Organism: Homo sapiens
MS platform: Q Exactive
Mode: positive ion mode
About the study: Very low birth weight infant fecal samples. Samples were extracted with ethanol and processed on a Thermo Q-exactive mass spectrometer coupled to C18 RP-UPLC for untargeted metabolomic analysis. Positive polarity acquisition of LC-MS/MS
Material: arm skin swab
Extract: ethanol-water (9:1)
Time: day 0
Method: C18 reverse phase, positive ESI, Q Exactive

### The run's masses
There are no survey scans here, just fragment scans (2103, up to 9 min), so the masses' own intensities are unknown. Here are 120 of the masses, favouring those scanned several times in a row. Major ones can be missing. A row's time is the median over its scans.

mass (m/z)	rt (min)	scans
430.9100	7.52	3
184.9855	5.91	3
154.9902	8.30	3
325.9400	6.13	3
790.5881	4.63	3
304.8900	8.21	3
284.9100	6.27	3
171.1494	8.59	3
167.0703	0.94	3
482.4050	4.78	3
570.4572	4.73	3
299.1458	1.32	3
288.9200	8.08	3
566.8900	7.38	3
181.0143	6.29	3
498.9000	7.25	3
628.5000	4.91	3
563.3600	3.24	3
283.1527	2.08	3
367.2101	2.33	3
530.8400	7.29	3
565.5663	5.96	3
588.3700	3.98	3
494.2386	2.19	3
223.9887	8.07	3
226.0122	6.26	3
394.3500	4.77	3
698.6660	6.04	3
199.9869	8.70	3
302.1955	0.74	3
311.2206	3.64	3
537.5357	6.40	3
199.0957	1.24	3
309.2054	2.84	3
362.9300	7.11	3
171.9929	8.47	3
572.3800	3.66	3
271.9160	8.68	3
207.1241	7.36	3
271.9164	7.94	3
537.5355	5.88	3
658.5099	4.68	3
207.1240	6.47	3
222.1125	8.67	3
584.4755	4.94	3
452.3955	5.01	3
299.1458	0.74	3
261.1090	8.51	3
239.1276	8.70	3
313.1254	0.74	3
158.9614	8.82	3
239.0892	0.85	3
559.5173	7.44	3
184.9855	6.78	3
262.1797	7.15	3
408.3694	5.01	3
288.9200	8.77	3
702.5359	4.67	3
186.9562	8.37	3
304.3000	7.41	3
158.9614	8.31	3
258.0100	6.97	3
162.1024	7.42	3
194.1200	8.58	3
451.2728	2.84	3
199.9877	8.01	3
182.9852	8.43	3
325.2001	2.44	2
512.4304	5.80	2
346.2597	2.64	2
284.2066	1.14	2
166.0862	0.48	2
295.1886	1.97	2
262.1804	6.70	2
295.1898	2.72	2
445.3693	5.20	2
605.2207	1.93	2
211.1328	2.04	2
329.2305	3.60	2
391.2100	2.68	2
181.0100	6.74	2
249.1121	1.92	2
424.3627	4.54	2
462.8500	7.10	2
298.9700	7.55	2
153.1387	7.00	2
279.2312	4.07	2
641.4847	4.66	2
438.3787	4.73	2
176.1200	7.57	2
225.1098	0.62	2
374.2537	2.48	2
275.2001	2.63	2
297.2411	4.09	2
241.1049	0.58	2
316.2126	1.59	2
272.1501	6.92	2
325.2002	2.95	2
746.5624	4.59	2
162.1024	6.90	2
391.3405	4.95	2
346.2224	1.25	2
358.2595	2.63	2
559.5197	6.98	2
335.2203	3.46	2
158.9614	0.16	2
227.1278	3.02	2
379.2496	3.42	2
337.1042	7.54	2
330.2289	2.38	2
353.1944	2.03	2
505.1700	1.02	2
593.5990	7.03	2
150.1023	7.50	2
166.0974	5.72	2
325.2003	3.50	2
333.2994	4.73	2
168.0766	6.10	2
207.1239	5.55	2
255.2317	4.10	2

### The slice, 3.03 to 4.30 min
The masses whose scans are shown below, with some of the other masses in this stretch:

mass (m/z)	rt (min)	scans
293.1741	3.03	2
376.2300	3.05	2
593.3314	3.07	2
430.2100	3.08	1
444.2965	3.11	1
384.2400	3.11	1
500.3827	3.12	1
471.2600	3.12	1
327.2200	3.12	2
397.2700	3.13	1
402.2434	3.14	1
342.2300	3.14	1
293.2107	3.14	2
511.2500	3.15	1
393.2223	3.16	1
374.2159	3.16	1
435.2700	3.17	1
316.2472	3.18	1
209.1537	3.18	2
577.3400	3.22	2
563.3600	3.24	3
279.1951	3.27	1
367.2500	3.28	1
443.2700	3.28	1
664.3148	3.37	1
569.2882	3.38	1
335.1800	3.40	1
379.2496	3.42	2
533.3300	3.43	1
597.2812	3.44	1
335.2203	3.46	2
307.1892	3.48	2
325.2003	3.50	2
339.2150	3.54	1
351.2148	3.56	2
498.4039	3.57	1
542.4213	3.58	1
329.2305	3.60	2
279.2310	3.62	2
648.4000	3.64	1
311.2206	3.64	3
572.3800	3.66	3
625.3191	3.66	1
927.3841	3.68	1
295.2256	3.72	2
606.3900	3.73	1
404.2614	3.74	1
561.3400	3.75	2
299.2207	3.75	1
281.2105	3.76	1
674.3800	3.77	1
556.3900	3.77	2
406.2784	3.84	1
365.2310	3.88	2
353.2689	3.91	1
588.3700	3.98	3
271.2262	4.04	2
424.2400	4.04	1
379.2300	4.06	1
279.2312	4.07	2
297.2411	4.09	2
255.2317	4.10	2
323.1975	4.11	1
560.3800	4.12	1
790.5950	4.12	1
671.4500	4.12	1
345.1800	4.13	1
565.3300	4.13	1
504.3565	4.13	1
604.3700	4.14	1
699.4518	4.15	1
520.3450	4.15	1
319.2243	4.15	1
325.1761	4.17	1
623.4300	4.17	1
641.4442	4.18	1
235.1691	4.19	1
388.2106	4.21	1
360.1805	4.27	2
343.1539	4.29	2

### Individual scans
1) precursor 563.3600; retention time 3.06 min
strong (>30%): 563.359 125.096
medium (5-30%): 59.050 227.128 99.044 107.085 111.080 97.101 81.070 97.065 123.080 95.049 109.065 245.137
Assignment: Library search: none. Formula candidates: C32H51O8+, score 0.22. Small ions: 107.085 C8H11+, 97.101 C7H13+, 81.070 C6H9+, 59.050 C3H7O+.

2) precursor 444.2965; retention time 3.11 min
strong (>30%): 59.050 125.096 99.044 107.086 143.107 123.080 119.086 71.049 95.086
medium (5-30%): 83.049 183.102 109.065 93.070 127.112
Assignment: Ion C23H42NO7+, likely [M+NH4]+ of C23H38O7; structure open. This scan alone may not settle the call. Estimated probability 0.85.
Assigned peaks: m/z 183.102 C10H15O3+; m/z 143.107 C8H15O2+; m/z 127.112 C8H15O+; m/z 119.086 C9H11+; m/z 109.065 C7H9O+; m/z 107.086 C8H11+; m/z 99.044 C5H7O2+; m/z 95.086 C7H11+; m/z 93.070 C7H9+; m/z 83.049 C5H7O+; m/z 71.049 C4H7O+; m/z 59.050 C3H7O+

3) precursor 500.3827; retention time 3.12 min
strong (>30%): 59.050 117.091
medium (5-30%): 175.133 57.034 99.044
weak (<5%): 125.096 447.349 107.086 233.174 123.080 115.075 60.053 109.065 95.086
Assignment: [M+NH4]+ of C24H50O9; best candidate, uncertain: PPG (8), CC(O)COC(C)COC(C)COC(C)COC(C)COC(C)COC(C)COC(C)CO. Estimated probability 0.69. Class: Organooxygen compounds.
Assigned peaks: m/z 175.133 C9H19O3+; m/z 117.091 C6H13O2+; m/z 99.044 C5H7O2+; m/z 59.050 C3H7O+; m/z 57.034 C3H5O+
Ranked candidates for C24H50O9 [M+NH4]+: PPG (8), CC(O)COC(C)COC(C)COC(C)COC(C)COC(C)COC(C)COC(C)CO 0.69; CC(O)COC(C)COC(C)COC(C)COCC(C)OCC(C)OCC(C)OCC(C)O 0.06; none of these 0.25

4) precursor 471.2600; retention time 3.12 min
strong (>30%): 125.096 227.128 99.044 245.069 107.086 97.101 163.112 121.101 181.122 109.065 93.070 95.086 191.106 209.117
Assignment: Best ion formula, uncertain: C24H39O9+. Estimated probability 0.88.
Assigned peaks: m/z 227.128 C12H19O4+; m/z 209.117 C12H17O3+; m/z 191.106 C12H15O2+; m/z 181.122 C11H17O2+; m/z 163.112 C11H15O+; m/z 109.065 C7H9O+; m/z 107.086 C8H11+; m/z 99.044 C5H7O2+; m/z 97.101 C7H13+; m/z 95.086 C7H11+; m/z 93.070 C7H9+

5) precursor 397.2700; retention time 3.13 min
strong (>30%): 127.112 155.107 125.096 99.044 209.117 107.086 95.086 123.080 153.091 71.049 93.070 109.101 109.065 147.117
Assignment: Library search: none. Formula candidates: C21H37N2O5+, score 0.40. Small ions: 147.117 C11H15+, 109.101 C8H13+, 107.086 C8H11+, 95.086 C7H11+, 93.070 C7H9+.

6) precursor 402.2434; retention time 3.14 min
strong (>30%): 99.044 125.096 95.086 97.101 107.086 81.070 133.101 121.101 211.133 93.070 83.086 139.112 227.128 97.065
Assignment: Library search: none. No formula scored well. Small ions: 133.101 C10H13+, 107.086 C8H11+, 97.101 C7H13+, 95.086 C7H11+, 93.070 C7H9+, 83.086 C6H11+, 81.070 C6H9+.

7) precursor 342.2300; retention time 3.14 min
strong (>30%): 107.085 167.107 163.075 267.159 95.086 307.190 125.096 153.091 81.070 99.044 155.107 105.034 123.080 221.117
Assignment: Ion C18H32NO5+, likely [M+NH4]+ of C18H28O5; structure open. This scan alone may not settle the call. Estimated probability 0.79.
Assigned peaks: m/z 307.190 C18H27O4+ loss of H2O + NH3; m/z 267.159 C15H23O4+ loss of C3H9NO; m/z 167.107 C10H15O2+; m/z 163.075 C10H11O2+; m/z 155.107 C9H15O2+; m/z 153.091 C9H13O2+; m/z 107.085 C8H11+; m/z 105.034 C7H5O+; m/z 99.044 C5H7O2+; m/z 95.086 C7H11+; m/z 81.070 C6H9+

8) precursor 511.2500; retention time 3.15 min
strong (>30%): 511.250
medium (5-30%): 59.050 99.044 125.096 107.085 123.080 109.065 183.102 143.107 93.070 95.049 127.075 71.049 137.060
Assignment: Ion C24H40NaO10+, likely [M+Na]+ of C24H40O10; structure open. Estimated probability 0.76.
Assigned peaks: m/z 511.250 C24H40NaO10+ (precursor); m/z 183.102 C10H15O3+; m/z 143.107 C8H15O2+; m/z 137.060 C8H9O2+; m/z 127.075 C7H11O2+; m/z 109.065 C7H9O+; m/z 107.085 C8H11+; m/z 99.044 C5H7O2+; m/z 95.049 C6H7O+; m/z 93.070 C7H9+; m/z 71.049 C4H7O+; m/z 59.050 C3H7O+

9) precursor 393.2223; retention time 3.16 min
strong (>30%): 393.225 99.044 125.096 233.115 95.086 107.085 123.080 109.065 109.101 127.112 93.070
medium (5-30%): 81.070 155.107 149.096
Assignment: Ion C20H34NaO6+, likely [M+Na]+ of C20H34O6; structure open. This scan alone may not settle the call. Estimated probability 0.70.
Assigned peaks: m/z 393.225 C20H34NaO6+ (precursor); m/z 233.115 C12H18NaO3+; m/z 155.107 C9H15O2+; m/z 149.096 C10H13O+; m/z 127.112 C8H15O+; m/z 109.101 C8H13+; m/z 109.065 C7H9O+; m/z 107.085 C8H11+; m/z 99.044 C5H7O2+; m/z 95.086 C7H11+; m/z 93.070 C7H9+; m/z 81.070 C6H9+

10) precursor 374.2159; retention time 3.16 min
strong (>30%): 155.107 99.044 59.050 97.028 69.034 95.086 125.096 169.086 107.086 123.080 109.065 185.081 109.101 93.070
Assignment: Best ion formula, uncertain: C18H32NO7+. This scan alone may not settle the call. Estimated probability 0.72.
Assigned peaks: m/z 185.081 C9H13O4+; m/z 169.086 C9H13O3+; m/z 155.107 C9H15O2+; m/z 109.101 C8H13+; m/z 109.065 C7H9O+; m/z 107.086 C8H11+; m/z 99.044 C5H7O2+; m/z 97.028 C5H5O2+; m/z 95.086 C7H11+; m/z 93.070 C7H9+; m/z 69.034 C4H5O+; m/z 59.050 C3H7O+

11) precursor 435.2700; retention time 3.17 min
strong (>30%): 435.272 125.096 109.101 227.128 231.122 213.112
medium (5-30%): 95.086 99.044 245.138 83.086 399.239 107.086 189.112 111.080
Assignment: Best ion formula, uncertain: C23H40NaO6+. This ion alone may not settle the call. Estimated probability 0.62.
Assigned peaks: m/z 435.272 C23H40NaO6+ (precursor); m/z 245.138 C12H21O5+; m/z 231.122 C11H19O5+; m/z 227.128 C12H19O4+; m/z 213.112 C11H17O4+; m/z 189.112 C9H17O4+; m/z 111.080 C7H11O+; m/z 109.101 C8H13+; m/z 107.086 C8H11+; m/z 99.044 C5H7O2+; m/z 95.086 C7H11+; m/z 83.086 C6H11+

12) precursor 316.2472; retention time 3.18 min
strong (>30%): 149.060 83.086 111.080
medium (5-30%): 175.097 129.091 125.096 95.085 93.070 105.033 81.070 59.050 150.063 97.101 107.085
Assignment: Composition C17H34NO4+; not identified further. This scan alone may not settle the call. Estimated probability 0.95.
Assigned peaks: m/z 175.097 C8H15O4+; m/z 149.060 C9H9O2+; m/z 129.091 C7H13O2+; m/z 111.080 C7H11O+; m/z 107.085 C8H11+; m/z 105.033 C7H5O+; m/z 97.101 C7H13+; m/z 95.085 C7H11+; m/z 93.070 C7H9+; m/z 83.086 C6H11+; m/z 81.070 C6H9+; m/z 59.050 C3H7O+

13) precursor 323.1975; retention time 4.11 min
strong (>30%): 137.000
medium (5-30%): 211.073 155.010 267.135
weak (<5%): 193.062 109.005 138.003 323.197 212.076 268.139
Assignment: Likely butyl 3-dibutoxyphosphorylpropanoate, CCCCOC(=O)CCP(=O)(OCCCC)OCCCC (C15H31O5P, [M+H]+). Estimated probability 0.73. Class: Organic phosphonic acids and derivatives.
Assigned peaks: m/z 323.197 C15H32O5P+ (precursor); m/z 267.135 C11H24O5P+ loss of C4H8; m/z 211.073 C7H16O5P+; m/z 193.062 C7H14O4P+; m/z 155.010 C3H8O5P+; m/z 137.000 C3H6O4P+
Ranked candidates for C15H31O5P [M+H]+: butyl 3-dibutoxyphosphorylpropanoate, CCCCOC(=O)CCP(=O)(OCCCC)OCCCC 0.73; none of these 0.27

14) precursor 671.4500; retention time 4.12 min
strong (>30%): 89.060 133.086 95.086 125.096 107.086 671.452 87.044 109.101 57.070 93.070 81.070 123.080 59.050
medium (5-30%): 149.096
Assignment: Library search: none. Formula candidates: C40H63O8+, score 0.22. Small ions: 109.101 C8H13+, 107.086 C8H11+, 95.086 C7H11+, 93.070 C7H9+, 89.060 C4H9O2+, 87.044 C4H7O2+, 81.070 C6H9+, 59.050 C3H7O+, 57.070 C4H9+. Often a marker: 89.060 (polyethylene glycol unit); isomers are possible.

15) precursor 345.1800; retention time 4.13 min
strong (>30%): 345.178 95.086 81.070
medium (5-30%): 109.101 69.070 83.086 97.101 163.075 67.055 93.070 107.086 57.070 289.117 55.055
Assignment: Comes out with scan 13, and together they fit one molecule, C15H31O5P, as [M+H]+ there and [M+Na]+ here. [M+Na]+ of C15H31O5P; best candidate, uncertain: butyl 3-dibutoxyphosphorylpropanoate, CCCCOC(=O)CCP(=O)(OCCCC)OCCCC. Estimated probability 0.65. Class: Organic phosphonic acids and derivatives. This ion alone may not settle the call.
Assigned peaks: m/z 345.178 C15H31NaO5P+ (precursor); m/z 289.117 C11H23NaO5P+ loss of C4H8; m/z 163.075 C10H11O2+; m/z 109.101 C8H13+; m/z 107.086 C8H11+; m/z 97.101 C7H13+; m/z 95.086 C7H11+; m/z 93.070 C7H9+; m/z 83.086 C6H11+; m/z 81.070 C6H9+; m/z 69.070 C5H9+; m/z 67.055 C5H7+; m/z 57.070 C4H9+; m/z 55.055 C4H7+

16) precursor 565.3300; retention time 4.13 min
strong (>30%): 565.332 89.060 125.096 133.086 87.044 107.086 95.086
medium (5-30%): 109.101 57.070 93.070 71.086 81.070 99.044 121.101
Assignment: Best ion formula, uncertain: C29H50NaO9+. This ion alone may not settle the call. Estimated probability 0.54.
Assigned peaks: m/z 565.332 C29H50NaO9+ (precursor); m/z 133.086 C6H13O3+; m/z 109.101 C8H13+; m/z 107.086 C8H11+; m/z 99.044 C5H7O2+; m/z 95.086 C7H11+; m/z 93.070 C7H9+; m/z 89.060 C4H9O2+; m/z 87.044 C4H7O2+; m/z 81.070 C6H9+; m/z 71.086 C5H11+; m/z 57.070 C4H9+

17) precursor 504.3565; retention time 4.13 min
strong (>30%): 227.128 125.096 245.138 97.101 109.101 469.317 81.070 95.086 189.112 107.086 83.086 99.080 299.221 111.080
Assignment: Best ion formula, uncertain: C26H50NO8+.
Assigned peaks: m/z 469.317 C26H45O7+ loss of H2O + NH3; m/z 299.221 C17H31O4+; m/z 245.138 C12H21O5+; m/z 227.128 C12H19O4+; m/z 189.112 C9H17O4+; m/z 111.080 C7H11O+; m/z 109.101 C8H13+; m/z 107.086 C8H11+; m/z 99.080 C6H11O+; m/z 97.101 C7H13+; m/z 95.086 C7H11+; m/z 83.086 C6H11+; m/z 81.070 C6H9+

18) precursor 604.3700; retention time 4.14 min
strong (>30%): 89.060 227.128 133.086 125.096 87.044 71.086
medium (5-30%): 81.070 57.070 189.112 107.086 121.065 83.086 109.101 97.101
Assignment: Ion C30H54NO11+, likely [M+NH4]+ of C30H50O11; structure open. This scan alone may not settle the call. Estimated probability 0.85.
Assigned peaks: m/z 227.128 C12H19O4+; m/z 189.112 C9H17O4+; m/z 133.086 C6H13O3+; m/z 121.065 C8H9O+; m/z 109.101 C8H13+; m/z 107.086 C8H11+; m/z 97.101 C7H13+; m/z 89.060 C4H9O2+; m/z 87.044 C4H7O2+; m/z 83.086 C6H11+; m/z 81.070 C6H9+; m/z 71.086 C5H11+; m/z 57.070 C4H9+

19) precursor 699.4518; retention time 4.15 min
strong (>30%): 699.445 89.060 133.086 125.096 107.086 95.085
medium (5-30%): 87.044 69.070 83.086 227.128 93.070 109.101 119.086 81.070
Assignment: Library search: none. Formula candidates: C34H67O14+, score 0.13. Small ions: 119.086 C9H11+, 109.101 C8H13+, 107.086 C8H11+, 95.085 C7H11+, 93.070 C7H9+, 89.060 C4H9O2+, 87.044 C4H7O2+, 83.086 C6H11+, 81.070 C6H9+, 69.070 C5H9+. Often a marker: 89.060 (polyethylene glycol unit); isomers are possible.

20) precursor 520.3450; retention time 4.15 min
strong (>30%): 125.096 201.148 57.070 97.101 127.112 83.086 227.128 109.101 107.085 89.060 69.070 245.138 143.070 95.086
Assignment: Best ion formula, uncertain: C26H50NO9+. This scan alone may not settle the call. Estimated probability 0.69.
Assigned peaks: m/z 245.138 C12H21O5+; m/z 227.128 C12H19O4+; m/z 201.148 C11H21O3+; m/z 143.070 C7H11O3+; m/z 127.112 C8H15O+; m/z 109.101 C8H13+; m/z 107.085 C8H11+; m/z 97.101 C7H13+; m/z 95.086 C7H11+; m/z 89.060 C4H9O2+; m/z 83.086 C6H11+; m/z 69.070 C5H9+; m/z 57.070 C4H9+

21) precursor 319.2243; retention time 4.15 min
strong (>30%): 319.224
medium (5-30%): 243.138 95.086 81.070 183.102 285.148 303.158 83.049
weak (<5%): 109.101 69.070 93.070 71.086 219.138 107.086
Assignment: Ion C18H32NaO3+, likely [M+Na]+ of C18H32O3; structure open. This scan alone may not settle the call. Estimated probability 0.85.
Assigned peaks: m/z 319.224 C18H32NaO3+ (precursor); m/z 183.102 C10H15O3+; m/z 109.101 C8H13+; m/z 107.086 C8H11+; m/z 95.086 C7H11+; m/z 93.070 C7H9+; m/z 83.049 C5H7O+; m/z 81.070 C6H9+; m/z 71.086 C5H11+; m/z 69.070 C5H9+

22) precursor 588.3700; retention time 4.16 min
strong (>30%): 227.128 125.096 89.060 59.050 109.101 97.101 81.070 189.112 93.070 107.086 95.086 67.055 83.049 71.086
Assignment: Ion C30H54NO10+, likely [M+NH4]+ of C30H50O10; structure open. Estimated probability 0.85.
Assigned peaks: m/z 227.128 C12H19O4+; m/z 189.112 C9H17O4+; m/z 109.101 C8H13+; m/z 107.086 C8H11+; m/z 97.101 C7H13+; m/z 95.086 C7H11+; m/z 93.070 C7H9+; m/z 89.060 C4H9O2+; m/z 83.049 C5H7O+; m/z 81.070 C6H9+; m/z 71.086 C5H11+; m/z 67.055 C5H7+; m/z 59.050 C3H7O+

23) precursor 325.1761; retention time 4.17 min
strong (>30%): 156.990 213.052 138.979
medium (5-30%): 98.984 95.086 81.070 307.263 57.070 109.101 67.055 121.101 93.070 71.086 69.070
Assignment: Ion C14H30O6P+, likely [M+H]+ of C14H29O6P; structure open. Estimated probability 0.86.
Assigned peaks: m/z 213.052 C6H14O6P+; m/z 156.990 C2H6O6P+; m/z 138.979 C2H4O5P+; m/z 109.101 C8H13+; m/z 98.984 H4O4P+; m/z 95.086 C7H11+; m/z 93.070 C7H9+; m/z 81.070 C6H9+; m/z 71.086 C5H11+; m/z 69.070 C5H9+; m/z 67.055 C5H7+; m/z 57.070 C4H9+

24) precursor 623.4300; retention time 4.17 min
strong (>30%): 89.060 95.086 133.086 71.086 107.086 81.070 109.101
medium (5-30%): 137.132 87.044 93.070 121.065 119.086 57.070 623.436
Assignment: Composition C39H59O6+; not identified further. This scan alone may not settle the call. Estimated probability 0.92.
Assigned peaks: m/z 623.436 C39H59O6+ (precursor); m/z 137.132 C10H17+; m/z 121.065 C8H9O+; m/z 119.086 C9H11+; m/z 109.101 C8H13+; m/z 107.086 C8H11+; m/z 95.086 C7H11+; m/z 93.070 C7H9+; m/z 87.044 C4H7O2+; m/z 81.070 C6H9+; m/z 71.086 C5H11+; m/z 57.070 C4H9+

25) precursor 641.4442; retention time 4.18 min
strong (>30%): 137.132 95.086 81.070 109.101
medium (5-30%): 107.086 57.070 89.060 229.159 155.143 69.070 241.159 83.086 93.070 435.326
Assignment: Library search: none. Formula candidates: C32H65O12+, score 0.70. Top candidate: [M+H]+ of C32H64O12. Under C32H65O12+: assigned ions: 241.159 C17H21O+, 229.159 C16H21O+, 155.143 C10H19O+, 137.132 C10H17+, 109.101 C8H13+, 107.086 C8H11+, 95.086 C7H11+, 93.070 C7H9+, 89.060 C4H9O2+, 83.086 C6H11+, 81.070 C6H9+, 69.070 C5H9+, 57.070 C4H9+.

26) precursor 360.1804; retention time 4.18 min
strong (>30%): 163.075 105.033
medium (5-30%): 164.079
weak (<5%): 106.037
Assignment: [M+NH4]+ of C20H22O5; best candidate, uncertain: Di(propylene glycol) dibenzoate, CC(COCC(C)OC(=O)c1ccccc1)OC(=O)c1ccccc1. Estimated probability 0.63. Class: Benzene and substituted derivatives.
Assigned peaks: m/z 163.075 C10H11O2+; m/z 105.033 C7H5O+
Ranked candidates for C20H22O5 [M+NH4]+: Di(propylene glycol) dibenzoate, CC(COCC(C)OC(=O)c1ccccc1)OC(=O)c1ccccc1 0.63; 2-(2-benzoyloxypropoxy)propyl benzoate, CC(COC(=O)c1ccccc1)OCC(C)OC(=O)c1ccccc1 0.14; 2-(1-benzoyloxypropan-2-yloxy)propyl benzoate, CC(COC(=O)c1ccccc1)OC(C)COC(=O)c1ccccc1 0.06; 3-(3-benzoyloxypropoxy)propyl benzoate, O=C(OCCCOCCCOC(=O)c1ccccc1)c1ccccc1 0.04; none of these 0.13

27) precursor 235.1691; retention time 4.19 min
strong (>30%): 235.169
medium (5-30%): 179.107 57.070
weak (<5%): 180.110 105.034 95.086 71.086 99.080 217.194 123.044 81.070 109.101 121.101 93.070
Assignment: Likely 3,5-Ditert-butyl-4-hydroxybenzaldehyde, CC(C)(C)c1cc(C=O)cc(C(C)(C)C)c1O (C15H22O2, [M+H]+). Estimated probability 0.84.
Assigned peaks: m/z 235.169 C15H23O2+ (precursor); m/z 179.107 C11H15O2+ from *c1cc(C=O)cc(C(C)(C)C)c1O; m/z 123.044 C7H7O2+; m/z 109.101 C8H13+; m/z 105.034 C7H5O+ benzoyl; m/z 99.080 C6H11O+; m/z 95.086 C7H11+; m/z 81.070 C6H9+; m/z 71.086 C5H11+; m/z 57.070 C4H9+ from *C(C)(C)C
Ranked candidates for C15H22O2 [M+H]+: 3,5-Ditert-butyl-4-hydroxybenzaldehyde, CC(C)(C)c1cc(C=O)cc(C(C)(C)C)c1O 0.84; 3,5-Di-tert-butylsalicylaldehyde, CC(C)(C)c1cc(C=O)c(O)c(C(C)(C)C)c1 0.06; none of these 0.10

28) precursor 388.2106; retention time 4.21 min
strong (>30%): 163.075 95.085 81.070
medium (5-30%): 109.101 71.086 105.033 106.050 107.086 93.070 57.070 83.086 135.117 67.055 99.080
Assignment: Composition C22H30NO5+; not identified further. This scan alone may not settle the call. Estimated probability 0.93.
Assigned peaks: m/z 163.075 C10H11O2+; m/z 135.117 C10H15+; m/z 109.101 C8H13+; m/z 107.086 C8H11+; m/z 105.033 C7H5O+; m/z 99.080 C6H11O+; m/z 95.085 C7H11+; m/z 93.070 C7H9+; m/z 83.086 C6H11+; m/z 81.070 C6H9+; m/z 71.086 C5H11+; m/z 67.055 C5H7+; m/z 57.070 C4H9+

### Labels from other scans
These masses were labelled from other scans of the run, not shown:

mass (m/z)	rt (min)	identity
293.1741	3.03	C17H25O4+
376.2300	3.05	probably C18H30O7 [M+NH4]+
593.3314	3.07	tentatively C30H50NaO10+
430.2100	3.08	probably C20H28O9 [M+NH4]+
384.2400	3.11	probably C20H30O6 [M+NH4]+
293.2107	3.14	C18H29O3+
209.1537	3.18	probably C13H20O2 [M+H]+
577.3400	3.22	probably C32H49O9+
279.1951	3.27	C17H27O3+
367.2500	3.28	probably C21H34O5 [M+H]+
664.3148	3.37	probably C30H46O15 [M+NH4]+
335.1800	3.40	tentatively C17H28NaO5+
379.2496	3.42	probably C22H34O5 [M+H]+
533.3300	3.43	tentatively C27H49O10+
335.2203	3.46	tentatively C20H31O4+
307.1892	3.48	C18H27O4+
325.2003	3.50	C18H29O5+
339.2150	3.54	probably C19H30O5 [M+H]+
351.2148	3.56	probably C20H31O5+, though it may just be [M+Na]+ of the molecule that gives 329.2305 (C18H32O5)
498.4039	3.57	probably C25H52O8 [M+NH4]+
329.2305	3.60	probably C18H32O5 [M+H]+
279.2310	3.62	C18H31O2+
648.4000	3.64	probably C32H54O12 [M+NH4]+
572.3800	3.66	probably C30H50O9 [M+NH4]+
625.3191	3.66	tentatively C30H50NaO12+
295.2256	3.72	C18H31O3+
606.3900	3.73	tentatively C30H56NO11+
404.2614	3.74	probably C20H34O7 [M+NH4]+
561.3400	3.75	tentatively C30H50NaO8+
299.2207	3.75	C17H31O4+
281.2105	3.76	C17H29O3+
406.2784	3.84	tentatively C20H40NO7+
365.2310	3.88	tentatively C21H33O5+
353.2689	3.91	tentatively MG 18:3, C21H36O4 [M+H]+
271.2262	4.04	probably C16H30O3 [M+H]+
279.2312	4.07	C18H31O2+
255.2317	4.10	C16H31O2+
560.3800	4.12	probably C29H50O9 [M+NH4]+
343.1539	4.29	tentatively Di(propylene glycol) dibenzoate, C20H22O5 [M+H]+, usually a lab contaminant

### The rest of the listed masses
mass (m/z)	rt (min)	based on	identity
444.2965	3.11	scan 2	probably C23H38O7 [M+NH4]+
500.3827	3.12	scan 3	tentatively PPG (8), C24H50O9 [M+NH4]+, usually a lab contaminant
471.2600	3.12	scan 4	tentatively C24H39O9+
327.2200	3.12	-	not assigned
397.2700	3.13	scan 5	not assigned
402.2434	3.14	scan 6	not assigned
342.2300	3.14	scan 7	probably C18H28O5 [M+NH4]+
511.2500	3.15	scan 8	probably C24H40O10 [M+Na]+
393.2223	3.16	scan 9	probably C20H34O6 [M+Na]+
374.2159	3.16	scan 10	tentatively C18H32NO7+
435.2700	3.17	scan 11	tentatively C23H40NaO6+
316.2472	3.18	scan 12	probably C17H34NO4+
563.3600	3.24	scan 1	not assigned
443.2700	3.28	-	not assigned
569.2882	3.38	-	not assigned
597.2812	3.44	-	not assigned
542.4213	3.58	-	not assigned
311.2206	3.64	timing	probably [M+H-H2O]+ of the molecule that gives 329.2305 (C18H32O5)
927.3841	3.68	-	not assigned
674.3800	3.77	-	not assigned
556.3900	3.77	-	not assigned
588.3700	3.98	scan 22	probably C30H50O10 [M+NH4]+
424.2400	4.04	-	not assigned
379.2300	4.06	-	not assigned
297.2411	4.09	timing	probably [M+H]+ of the molecule that gives 319.2243 (C18H32O3)
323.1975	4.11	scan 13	likely butyl 3-dibutoxyphosphorylpropanoate, C15H31O5P [M+H]+, usually a lab contaminant
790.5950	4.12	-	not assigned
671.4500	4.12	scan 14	not assigned
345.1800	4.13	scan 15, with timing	probably [M+Na]+ of the molecule that gives 323.1975 (likely butyl 3-dibutoxyphosphorylpropanoate), usually a lab contaminant
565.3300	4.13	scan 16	tentatively C29H50NaO9+
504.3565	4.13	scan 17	tentatively C26H50NO8+
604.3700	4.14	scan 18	probably C30H50O11 [M+NH4]+
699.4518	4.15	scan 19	not assigned
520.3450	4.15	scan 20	tentatively C26H50NO9+
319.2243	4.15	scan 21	probably C18H32O3 [M+Na]+
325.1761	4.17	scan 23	probably C14H29O6P [M+H]+
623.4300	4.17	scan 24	probably C39H59O6+
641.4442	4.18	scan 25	not assigned
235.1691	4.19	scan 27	likely 3,5-Ditert-butyl-4-hydroxybenzaldehyde, C15H22O2 [M+H]+, usually a lab contaminant
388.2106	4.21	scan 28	probably C22H30NO5+
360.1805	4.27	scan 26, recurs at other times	tentatively Di(propylene glycol) dibenzoate, C20H22O5 [M+NH4]+, usually a lab contaminant (perhaps background, or a peak's tail)

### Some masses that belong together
- At 3.60 min, 2 masses probably come from one molecule, C18H32O5: 329.2305 [M+H]+ and 311.2206 [M+H-H2O]+.
- At 4.11 min, 2 masses probably come from one molecule, likely butyl 3-dibutoxyphosphorylpropanoate (C15H31O5P), usually a lab contaminant: 323.1975 [M+H]+ and 345.1800 [M+Na]+.
- At 4.15 min, 2 masses probably come from one molecule, C18H32O3: 319.2243 [M+Na]+ and 297.2411 [M+H]+.